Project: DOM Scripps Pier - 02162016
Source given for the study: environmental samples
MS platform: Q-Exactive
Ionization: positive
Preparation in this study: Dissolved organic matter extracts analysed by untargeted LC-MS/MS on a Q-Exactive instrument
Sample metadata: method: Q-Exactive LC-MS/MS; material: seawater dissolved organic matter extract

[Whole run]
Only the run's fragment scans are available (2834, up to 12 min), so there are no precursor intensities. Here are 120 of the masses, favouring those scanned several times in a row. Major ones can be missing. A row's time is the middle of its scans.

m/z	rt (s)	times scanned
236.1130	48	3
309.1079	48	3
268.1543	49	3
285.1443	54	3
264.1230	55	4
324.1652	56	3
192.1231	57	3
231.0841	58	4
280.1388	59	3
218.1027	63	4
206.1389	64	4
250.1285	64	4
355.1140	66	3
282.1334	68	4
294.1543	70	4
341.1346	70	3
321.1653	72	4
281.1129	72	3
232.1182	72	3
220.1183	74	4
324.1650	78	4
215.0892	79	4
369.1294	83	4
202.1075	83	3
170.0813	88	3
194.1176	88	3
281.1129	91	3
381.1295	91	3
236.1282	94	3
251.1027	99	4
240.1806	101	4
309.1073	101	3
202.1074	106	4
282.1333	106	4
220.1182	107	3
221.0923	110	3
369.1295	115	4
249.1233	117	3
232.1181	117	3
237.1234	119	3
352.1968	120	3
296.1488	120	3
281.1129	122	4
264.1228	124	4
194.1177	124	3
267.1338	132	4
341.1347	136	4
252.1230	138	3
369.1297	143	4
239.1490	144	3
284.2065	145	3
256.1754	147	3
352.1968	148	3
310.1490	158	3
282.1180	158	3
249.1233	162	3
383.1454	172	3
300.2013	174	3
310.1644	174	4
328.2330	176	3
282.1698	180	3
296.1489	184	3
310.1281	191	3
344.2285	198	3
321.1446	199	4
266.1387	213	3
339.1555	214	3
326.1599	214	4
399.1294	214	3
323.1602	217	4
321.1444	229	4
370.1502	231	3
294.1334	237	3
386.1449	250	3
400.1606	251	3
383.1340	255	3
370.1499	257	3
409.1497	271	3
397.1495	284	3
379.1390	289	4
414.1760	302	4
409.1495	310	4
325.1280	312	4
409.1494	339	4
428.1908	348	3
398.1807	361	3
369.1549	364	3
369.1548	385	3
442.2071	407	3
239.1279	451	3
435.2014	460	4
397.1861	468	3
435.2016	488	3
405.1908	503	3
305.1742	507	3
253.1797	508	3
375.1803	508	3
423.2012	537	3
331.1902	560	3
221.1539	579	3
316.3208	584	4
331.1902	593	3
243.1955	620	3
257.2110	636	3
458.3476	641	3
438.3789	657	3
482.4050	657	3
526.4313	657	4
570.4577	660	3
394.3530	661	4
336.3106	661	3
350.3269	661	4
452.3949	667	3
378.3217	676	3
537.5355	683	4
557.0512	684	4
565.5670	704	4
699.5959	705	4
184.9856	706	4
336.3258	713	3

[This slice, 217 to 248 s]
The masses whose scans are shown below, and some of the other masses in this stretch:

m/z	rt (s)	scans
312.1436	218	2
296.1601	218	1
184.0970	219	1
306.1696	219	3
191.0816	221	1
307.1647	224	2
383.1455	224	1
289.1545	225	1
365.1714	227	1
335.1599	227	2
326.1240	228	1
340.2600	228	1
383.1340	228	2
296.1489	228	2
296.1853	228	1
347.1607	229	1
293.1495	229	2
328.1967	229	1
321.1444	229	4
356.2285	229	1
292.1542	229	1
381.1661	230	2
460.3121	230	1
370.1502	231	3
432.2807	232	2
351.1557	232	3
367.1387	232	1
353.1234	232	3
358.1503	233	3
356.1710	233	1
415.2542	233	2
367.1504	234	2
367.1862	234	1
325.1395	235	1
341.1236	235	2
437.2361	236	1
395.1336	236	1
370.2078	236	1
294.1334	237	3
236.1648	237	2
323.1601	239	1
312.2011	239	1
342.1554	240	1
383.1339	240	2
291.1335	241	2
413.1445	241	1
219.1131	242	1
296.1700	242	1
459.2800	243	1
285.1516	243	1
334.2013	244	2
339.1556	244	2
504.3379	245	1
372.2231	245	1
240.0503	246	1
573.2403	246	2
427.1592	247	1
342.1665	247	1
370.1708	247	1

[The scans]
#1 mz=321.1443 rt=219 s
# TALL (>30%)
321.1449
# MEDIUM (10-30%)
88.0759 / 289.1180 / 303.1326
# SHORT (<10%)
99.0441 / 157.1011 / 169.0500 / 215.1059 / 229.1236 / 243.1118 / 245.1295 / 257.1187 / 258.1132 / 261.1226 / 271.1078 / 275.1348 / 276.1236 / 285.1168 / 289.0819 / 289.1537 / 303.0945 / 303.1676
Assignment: Tentative composition C16H21N2O5+.

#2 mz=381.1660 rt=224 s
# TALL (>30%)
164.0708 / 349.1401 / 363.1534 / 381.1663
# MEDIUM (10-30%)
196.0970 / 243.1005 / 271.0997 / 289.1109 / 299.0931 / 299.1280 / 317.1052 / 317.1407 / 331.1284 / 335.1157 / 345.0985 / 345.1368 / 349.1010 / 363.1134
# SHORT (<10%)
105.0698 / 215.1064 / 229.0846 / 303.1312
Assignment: Mass differences fit CH4O to 349.1401. Small ions: 105.0698 C8H9+.

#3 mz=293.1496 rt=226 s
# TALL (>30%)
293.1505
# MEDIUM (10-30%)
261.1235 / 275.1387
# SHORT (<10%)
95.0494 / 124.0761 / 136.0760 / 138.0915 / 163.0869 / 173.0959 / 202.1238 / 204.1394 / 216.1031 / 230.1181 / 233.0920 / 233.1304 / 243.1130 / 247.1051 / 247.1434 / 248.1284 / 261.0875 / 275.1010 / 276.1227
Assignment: The ion is C15H21N2O4+.
Peak assignments: 95.0494 C6H7O+ (loss of C9H14N2O3) | 124.0761 C7H10NO+ (loss of C8H11NO3) | 136.0760 C8H10NO+ (loss of C7H11NO3) | 138.0915 C8H12NO+ (loss of C7H9NO3) | 163.0869 C9H11N2O+ (loss of C6H10O3) | 173.0959 C12H13O+ (loss of C3H8N2O3) | 202.1238 C13H16NO+ (loss of C2H5NO3) | 204.1394 C13H18NO+ (loss of C2H3NO3) | 230.1181 C14H16NO2+ (loss of CH5NO2) | 233.0920 C12H13N2O3+ (loss of C3H8O) | 243.1130 C14H15N2O2+ | 247.1434 C14H19N2O2+ (loss of CH2O2) | 248.1284 C14H18NO3+ (loss of CH3NO) | 261.1235 C14H17N2O3+ (loss of CH4O) | 275.1387 C15H19N2O3+ (loss of H2O) | 276.1227 C15H18NO4+ (loss of NH3) | 293.1505 precursor

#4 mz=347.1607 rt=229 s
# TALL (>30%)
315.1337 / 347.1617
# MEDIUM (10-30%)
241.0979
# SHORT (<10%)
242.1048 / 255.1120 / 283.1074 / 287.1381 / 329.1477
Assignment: [M+H]+ of C18H22N2O5; a weak lead is COc1cc(-c2nc3c(n2O)C(=O)CC(C)(C)C3)cc(OC)c1OC or something close to it.
Peak assignments: 241.0979 C14H13N2O2+ (loss of C4H10O3) | 283.1074 C16H15N2O3+ | 315.1337 C17H19N2O4+ (loss of CH4O) | 347.1617 precursor

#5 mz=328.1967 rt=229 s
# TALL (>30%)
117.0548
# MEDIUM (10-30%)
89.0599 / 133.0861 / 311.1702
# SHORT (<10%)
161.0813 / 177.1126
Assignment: Likely COC(=O)COCCOCCOCCOCCOCCO (C13H26O8, [M+NH4]+).
Peak assignments: 89.0599 C4H9O2+ | 117.0548 C5H9O3+ | 133.0861 C6H13O3+ (loss of C7H17NO5) | 161.0813 C7H13O4+ | 177.1126 C8H17O4+ (loss of C5H13NO4) | 311.1702 C13H27O8+ (loss of NH3)
Chance of each structure for C13H26O8 [M+NH4]+: 0.73 COC(=O)COCCOCCOCCOCCOCCO | 0.27 none of these

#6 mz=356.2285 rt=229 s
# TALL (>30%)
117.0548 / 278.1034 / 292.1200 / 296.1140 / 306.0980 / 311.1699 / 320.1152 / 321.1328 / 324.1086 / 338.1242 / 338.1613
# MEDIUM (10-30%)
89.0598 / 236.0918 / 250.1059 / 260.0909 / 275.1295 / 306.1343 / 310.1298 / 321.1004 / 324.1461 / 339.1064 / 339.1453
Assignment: Mass differences fit C2H7N to 311.1699. Small ions: 117.0548 C5H9O3+, 89.0598 C4H9O2+.

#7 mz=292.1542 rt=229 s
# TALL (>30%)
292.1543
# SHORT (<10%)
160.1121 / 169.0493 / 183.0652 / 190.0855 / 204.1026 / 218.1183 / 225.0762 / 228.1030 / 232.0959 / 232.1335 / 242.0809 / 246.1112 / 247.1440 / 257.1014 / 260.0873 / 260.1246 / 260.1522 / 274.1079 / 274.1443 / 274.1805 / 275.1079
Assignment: Tentative composition C16H22NO4+. The call may need more than this one scan.
Peak assignments: 160.1121 C11H14N+ (loss of C5H8O4) | 169.0493 C8H9O4+ (loss of C8H13N) | 183.0652 C9H11O4+ (loss of C7H11N) | 190.0855 C11H12NO2+ (loss of C5H10O2) | 204.1026 C12H14NO2+ (loss of C4H8O2) | 218.1183 C13H16NO2+ (loss of C3H6O2) | 228.1030 C14H14NO2+ | 232.1335 C14H18NO2+ (loss of C2H4O2) | 274.1443 C16H20NO3+ (loss of H2O) | 292.1543 precursor

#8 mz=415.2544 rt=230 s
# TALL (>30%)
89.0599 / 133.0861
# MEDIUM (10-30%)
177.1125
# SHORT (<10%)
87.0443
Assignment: Tentative: Nonaethylene glycol (C18H38O10, [M+H]+), OCCOCCOCCOCCOCCOCCOCCOCCOCCO, or a close isomer.
Peak assignments: 87.0443 C4H7O2+ | 89.0599 C4H9O2+ | 133.0861 C6H13O3+ | 177.1125 C8H17O4+

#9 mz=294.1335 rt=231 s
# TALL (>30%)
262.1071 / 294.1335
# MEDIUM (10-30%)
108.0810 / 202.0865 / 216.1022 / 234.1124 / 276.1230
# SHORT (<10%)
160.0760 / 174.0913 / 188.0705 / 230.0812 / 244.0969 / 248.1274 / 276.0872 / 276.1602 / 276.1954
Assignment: The ion is C15H20NO5+.
Peak assignments: 108.0810 C7H10N+ (loss of C8H10O5) | 160.0760 C10H10NO+ (loss of C5H10O4) | 174.0913 C11H12NO+ (loss of C4H8O4) | 202.0865 C12H12NO2+ (loss of C3H8O3) | 216.1022 C13H14NO2+ (loss of C2H6O3) | 230.0812 C13H12NO3+ | 234.1124 C13H16NO3+ (loss of C2H4O2) | 244.0969 C14H14NO3+ | 248.1274 C14H18NO3+ (loss of CH2O2) | 262.1071 C14H16NO4+ (loss of CH4O) | 276.1230 C15H18NO4+ (loss of H2O) | 294.1335 precursor

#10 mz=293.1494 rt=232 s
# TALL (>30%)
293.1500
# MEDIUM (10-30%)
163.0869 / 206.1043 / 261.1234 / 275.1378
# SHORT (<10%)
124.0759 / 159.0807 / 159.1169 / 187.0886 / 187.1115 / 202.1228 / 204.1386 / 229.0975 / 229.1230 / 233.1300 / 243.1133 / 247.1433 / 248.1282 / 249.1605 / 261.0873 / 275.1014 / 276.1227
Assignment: The ion is C15H21N2O4+.
Peak assignments: 124.0759 C7H10NO+ (loss of C8H11NO3) | 159.0807 C11H11O+ (loss of C4H10N2O3) | 159.1169 C12H15+ (loss of C3H6N2O4) | 163.0869 C9H11N2O+ (loss of C6H10O3) | 187.1115 C13H15O+ (loss of C2H6N2O3) | 202.1228 C13H16NO+ (loss of C2H5NO3) | 204.1386 C13H18NO+ (loss of C2H3NO3) | 206.1043 C11H14N2O2+• | 229.0975 C13H13N2O2+ | 243.1133 C14H15N2O2+ | 248.1282 C14H18NO3+ (loss of CH3NO) | 249.1605 C14H21N2O2+ (loss of CO2) | 261.1234 C14H17N2O3+ (loss of CH4O) | 276.1227 C15H18NO4+ (loss of NH3) | 293.1500 precursor

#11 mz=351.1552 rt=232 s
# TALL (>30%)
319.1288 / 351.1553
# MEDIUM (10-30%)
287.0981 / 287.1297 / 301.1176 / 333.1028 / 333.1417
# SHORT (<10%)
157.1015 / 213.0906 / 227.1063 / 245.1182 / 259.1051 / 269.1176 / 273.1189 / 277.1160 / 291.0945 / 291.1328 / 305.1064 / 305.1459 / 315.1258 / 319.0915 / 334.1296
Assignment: Tentative composition C17H23N2O6+.
Peak assignments: 157.1015 C12H13+ (loss of C5H10N2O6) | 213.0906 C14H13O2+ (loss of C3H10N2O4) | 227.1063 C15H15O2+ (loss of C2H8N2O4) | 245.1182 C15H17O3+ (loss of C2H6N2O3) | 259.1051 C11H17NO6+• | 301.1176 C16H17N2O4+ | 319.1288 C16H19N2O5+ (loss of CH4O) | 334.1296 C17H20NO6+ (loss of NH3) | 351.1553 precursor

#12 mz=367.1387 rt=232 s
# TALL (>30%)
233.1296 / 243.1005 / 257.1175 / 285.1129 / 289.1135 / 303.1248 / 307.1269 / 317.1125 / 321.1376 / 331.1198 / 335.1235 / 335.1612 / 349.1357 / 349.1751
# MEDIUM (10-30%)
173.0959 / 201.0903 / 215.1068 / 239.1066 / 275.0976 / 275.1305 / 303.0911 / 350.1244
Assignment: Tentative composition C18H23O8+. Possibly formed in the source.

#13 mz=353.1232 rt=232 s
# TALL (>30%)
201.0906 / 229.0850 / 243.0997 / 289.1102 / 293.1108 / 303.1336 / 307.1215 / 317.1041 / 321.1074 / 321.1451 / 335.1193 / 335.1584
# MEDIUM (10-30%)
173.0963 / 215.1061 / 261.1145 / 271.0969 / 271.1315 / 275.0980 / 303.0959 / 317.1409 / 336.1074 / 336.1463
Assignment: The ion is C17H21O8+. This scan alone may not settle the call.

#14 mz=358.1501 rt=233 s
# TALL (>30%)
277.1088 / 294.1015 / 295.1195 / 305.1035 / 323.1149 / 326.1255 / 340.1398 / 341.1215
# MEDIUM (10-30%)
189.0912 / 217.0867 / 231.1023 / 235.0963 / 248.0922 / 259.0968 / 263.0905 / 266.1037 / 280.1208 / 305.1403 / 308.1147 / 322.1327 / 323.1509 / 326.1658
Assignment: Tentative composition C16H24NO8+. Another ion of the same compound would help confirm this.

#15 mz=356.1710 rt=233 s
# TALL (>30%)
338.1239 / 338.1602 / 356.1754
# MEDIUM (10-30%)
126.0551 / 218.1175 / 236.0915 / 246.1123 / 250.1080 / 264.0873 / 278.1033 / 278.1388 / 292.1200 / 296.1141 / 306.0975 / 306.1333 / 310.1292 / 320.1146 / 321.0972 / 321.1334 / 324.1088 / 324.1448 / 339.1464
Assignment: Mass differences fit H2O to 338.1602, CH4O to 324.1448, H2O + NH3 to 321.1334, C2H6O to 310.1292. Small ions: 126.0551 C6H8NO2+.

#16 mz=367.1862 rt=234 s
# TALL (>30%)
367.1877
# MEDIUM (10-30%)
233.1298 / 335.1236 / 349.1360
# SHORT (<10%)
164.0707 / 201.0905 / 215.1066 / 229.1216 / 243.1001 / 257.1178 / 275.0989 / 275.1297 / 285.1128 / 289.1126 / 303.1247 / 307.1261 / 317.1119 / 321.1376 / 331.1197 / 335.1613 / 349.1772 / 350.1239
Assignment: Mass differences fit CH4O to 335.1613.

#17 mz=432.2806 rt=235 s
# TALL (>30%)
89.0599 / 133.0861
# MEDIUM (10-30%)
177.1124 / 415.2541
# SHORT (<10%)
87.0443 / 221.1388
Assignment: Appears at about the same time as scan 8, and the two masses fit one molecule, C18H38O10, as [M+H]+ there and [M+NH4]+ here. Likely Nonaethylene glycol, OCCOCCOCCOCCOCCOCCOCCOCCOCCO (C18H38O10, [M+NH4]+).
Peak assignments: 87.0443 C4H7O2+ | 89.0599 C4H9O2+ | 133.0861 C6H13O3+ | 177.1124 C8H17O4+ | 415.2541 C18H39O10+ (loss of NH3)
Chance of each structure for C18H38O10 [M+NH4]+: 0.88 Nonaethylene glycol, OCCOCCOCCOCCOCCOCCOCCOCCOCCO | 0.12 none of these

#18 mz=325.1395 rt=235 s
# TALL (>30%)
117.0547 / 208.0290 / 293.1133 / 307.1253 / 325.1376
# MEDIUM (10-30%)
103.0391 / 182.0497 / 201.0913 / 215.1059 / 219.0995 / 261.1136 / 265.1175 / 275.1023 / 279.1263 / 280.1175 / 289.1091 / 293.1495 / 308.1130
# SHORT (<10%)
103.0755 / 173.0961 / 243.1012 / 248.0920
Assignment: Mass differences fit NH3 to 308.1130, CH4O to 293.1133, CH3NO to 280.1175, C2H4O2 to 265.1175. Small ions: 117.0547 C5H9O3+, 103.0755 C5H11O2+, 103.0391 C4H7O3+.

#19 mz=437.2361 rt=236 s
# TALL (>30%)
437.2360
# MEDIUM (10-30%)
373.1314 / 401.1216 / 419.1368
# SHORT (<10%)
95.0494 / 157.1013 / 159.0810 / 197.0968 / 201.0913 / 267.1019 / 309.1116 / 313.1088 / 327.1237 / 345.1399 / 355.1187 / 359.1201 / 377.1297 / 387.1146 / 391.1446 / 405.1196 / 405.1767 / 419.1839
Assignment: Comes out with scan 17, and together they fit one molecule, C18H38O10, as [M+NH4]+ there and [M+Na]+ here. So this ion is probably C18H38NaO10+.

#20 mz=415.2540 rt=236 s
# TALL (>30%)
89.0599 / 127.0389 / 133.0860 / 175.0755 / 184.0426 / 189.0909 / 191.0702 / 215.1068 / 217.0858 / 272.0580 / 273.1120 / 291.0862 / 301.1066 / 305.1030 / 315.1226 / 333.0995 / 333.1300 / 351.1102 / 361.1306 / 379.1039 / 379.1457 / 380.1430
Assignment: Comes out with scan 17, and the two masses fit one molecule, C18H38O10, as [M+NH4]+ there and [M+H]+ here. Tentatively Nonaethylene glycol, OCCOCCOCCOCCOCCOCCOCCOCCOCCO (C18H38O10, [M+H]+). Some main peaks are unassigned, so the spectrum may be mixed.

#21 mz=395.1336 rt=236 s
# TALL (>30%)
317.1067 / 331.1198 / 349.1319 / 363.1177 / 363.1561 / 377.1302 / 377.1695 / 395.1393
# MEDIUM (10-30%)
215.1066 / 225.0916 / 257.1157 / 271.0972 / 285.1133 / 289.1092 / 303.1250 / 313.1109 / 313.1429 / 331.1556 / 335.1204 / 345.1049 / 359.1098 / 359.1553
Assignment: Tentative composition C19H23O9+. Another ion of the same compound would help confirm this.

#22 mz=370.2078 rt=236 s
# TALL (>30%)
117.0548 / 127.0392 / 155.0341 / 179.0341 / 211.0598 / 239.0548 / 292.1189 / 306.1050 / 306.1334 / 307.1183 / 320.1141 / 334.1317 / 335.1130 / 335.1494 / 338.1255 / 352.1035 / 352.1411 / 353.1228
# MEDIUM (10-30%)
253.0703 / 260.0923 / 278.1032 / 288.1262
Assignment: Small ions: 155.0341 C7H7O4+, 127.0392 C6H7O3+, 117.0548 C5H9O3+.

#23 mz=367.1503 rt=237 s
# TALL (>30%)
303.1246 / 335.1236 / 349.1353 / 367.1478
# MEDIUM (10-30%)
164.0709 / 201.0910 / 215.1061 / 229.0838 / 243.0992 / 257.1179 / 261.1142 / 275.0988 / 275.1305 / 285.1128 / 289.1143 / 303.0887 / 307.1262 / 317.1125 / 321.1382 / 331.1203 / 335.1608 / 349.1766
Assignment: Mass differences fit CH4O to 335.1236, C8H13NO5 to 164.0709.

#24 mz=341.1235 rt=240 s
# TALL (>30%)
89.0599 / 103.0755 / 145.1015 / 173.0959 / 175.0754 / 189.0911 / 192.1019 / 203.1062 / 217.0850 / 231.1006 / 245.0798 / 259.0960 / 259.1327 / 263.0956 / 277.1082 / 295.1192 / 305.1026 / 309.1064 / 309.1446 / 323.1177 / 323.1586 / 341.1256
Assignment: Tentative composition C16H21O8+.

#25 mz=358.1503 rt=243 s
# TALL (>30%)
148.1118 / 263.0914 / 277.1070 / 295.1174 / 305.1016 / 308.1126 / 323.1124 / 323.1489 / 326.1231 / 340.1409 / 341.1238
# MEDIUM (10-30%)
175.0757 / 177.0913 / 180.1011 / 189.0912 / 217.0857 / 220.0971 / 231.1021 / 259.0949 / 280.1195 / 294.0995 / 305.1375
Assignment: The ion is C16H24NO8+.
Peak assignments: 175.0757 C11H11O2+ (loss of C5H13NO6) | 177.0913 C11H13O2+ (loss of C5H11NO6) | 189.0912 C12H13O2+ (loss of C4H11NO6) | 217.0857 C13H13O3+ | 220.0971 C12H14NO3+ (loss of C4H10O5) | 231.1021 C14H15O3+ | 263.0914 C14H15O5+ | 277.1070 C15H17O5+ | 295.1174 C15H19O6+ (loss of CH5NO2) | 305.1016 C16H17O6+ (loss of 2 H2O + NH3) | 308.1126 C15H18NO6+ | 323.1124 C16H19O7+ (loss of H2O + NH3) | 326.1231 C15H20NO7+ (loss of CH4O) | 341.1238 C16H21O8+ (loss of NH3)

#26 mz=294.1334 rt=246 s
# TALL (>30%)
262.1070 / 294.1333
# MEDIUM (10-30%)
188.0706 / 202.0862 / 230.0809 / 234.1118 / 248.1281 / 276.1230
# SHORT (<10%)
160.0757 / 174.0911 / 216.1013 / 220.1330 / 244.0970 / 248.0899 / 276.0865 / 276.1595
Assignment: The ion is C15H20NO5+.
Peak assignments: 174.0911 C11H12NO+ (loss of C4H8O4) | 188.0706 C11H10NO2+ (loss of C4H10O3) | 202.0862 C12H12NO2+ (loss of C3H8O3) | 220.1330 C13H18NO2+ (loss of C2H2O3) | 230.0809 C13H12NO3+ | 234.1118 C13H16NO3+ (loss of C2H4O2) | 248.1281 C14H18NO3+ (loss of CH2O2) | 262.1070 C14H16NO4+ (loss of CH4O) | 276.1230 C15H18NO4+ (loss of H2O) | 294.1333 precursor

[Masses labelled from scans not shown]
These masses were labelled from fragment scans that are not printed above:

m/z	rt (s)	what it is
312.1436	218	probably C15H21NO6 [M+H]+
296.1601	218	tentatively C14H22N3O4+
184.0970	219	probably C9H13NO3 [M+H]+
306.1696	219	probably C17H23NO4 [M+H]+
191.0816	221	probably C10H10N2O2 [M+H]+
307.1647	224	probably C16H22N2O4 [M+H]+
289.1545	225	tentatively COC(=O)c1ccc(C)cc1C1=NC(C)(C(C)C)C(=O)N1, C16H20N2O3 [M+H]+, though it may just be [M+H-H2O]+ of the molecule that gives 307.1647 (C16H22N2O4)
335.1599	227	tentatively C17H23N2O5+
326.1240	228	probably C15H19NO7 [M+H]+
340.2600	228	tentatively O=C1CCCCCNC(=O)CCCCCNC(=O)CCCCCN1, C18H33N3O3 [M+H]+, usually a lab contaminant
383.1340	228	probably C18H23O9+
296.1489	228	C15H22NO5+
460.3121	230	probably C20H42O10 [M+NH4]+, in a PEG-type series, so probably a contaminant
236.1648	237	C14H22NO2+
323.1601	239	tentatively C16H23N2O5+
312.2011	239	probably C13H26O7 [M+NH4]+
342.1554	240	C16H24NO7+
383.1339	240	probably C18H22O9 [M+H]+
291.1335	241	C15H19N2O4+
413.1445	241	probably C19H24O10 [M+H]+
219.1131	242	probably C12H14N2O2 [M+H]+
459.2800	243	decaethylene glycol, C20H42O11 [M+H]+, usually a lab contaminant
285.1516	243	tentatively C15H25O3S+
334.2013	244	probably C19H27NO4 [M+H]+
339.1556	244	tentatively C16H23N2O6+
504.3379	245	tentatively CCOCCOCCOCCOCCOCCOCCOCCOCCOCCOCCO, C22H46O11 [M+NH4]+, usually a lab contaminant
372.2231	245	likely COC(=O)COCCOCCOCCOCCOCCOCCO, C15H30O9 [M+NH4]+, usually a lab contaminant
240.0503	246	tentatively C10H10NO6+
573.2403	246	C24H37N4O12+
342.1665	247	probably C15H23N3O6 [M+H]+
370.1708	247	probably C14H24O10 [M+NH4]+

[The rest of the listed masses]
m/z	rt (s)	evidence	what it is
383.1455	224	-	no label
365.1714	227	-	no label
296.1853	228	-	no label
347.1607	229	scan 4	tentatively COc1cc(-c2nc3c(n2O)C(=O)CC(C)(C)C3)cc(OC)c1OC or an isomer, C18H22N2O5 [M+H]+
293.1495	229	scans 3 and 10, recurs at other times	C15H21N2O4+ (perhaps background, or a peak's tail)
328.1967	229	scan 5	likely COC(=O)COCCOCCOCCOCCOCCO, C13H26O8 [M+NH4]+, usually a lab contaminant
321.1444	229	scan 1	tentatively C16H21N2O5+
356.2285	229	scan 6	no label
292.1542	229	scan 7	tentatively C16H22NO4+
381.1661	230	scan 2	no label
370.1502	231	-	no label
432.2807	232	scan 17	likely Nonaethylene glycol, C18H38O10 [M+NH4]+, usually a lab contaminant
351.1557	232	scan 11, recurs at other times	tentatively C17H23N2O6+ (perhaps background, or a peak's tail)
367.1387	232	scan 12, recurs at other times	tentatively C18H23O8+ (perhaps background, or a peak's tail)
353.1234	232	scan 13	probably C17H21O8+
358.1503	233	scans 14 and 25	tentatively C16H24NO8+
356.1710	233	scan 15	no label
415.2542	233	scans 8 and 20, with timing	probably [M+H]+ of the molecule that gives 432.2807 (likely Nonaethylene glycol), usually a lab contaminant
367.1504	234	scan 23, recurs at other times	no label (perhaps background, or a peak's tail)
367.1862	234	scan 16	no label
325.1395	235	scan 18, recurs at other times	no label (perhaps background, or a peak's tail)
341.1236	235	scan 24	tentatively C16H21O8+
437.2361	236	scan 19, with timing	probably [M+Na]+ of the molecule that gives 432.2807 (likely Nonaethylene glycol), usually a lab contaminant
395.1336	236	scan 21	tentatively C19H23O9+
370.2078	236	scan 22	no label
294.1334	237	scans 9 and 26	C15H20NO5+
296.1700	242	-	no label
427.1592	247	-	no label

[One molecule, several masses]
- At 232 s, 3 masses probably come from one molecule, likely Nonaethylene glycol (C18H38O10), usually a lab contaminant: 432.2807 [M+NH4]+, 415.2542 [M+H]+ and 437.2361 [M+Na]+.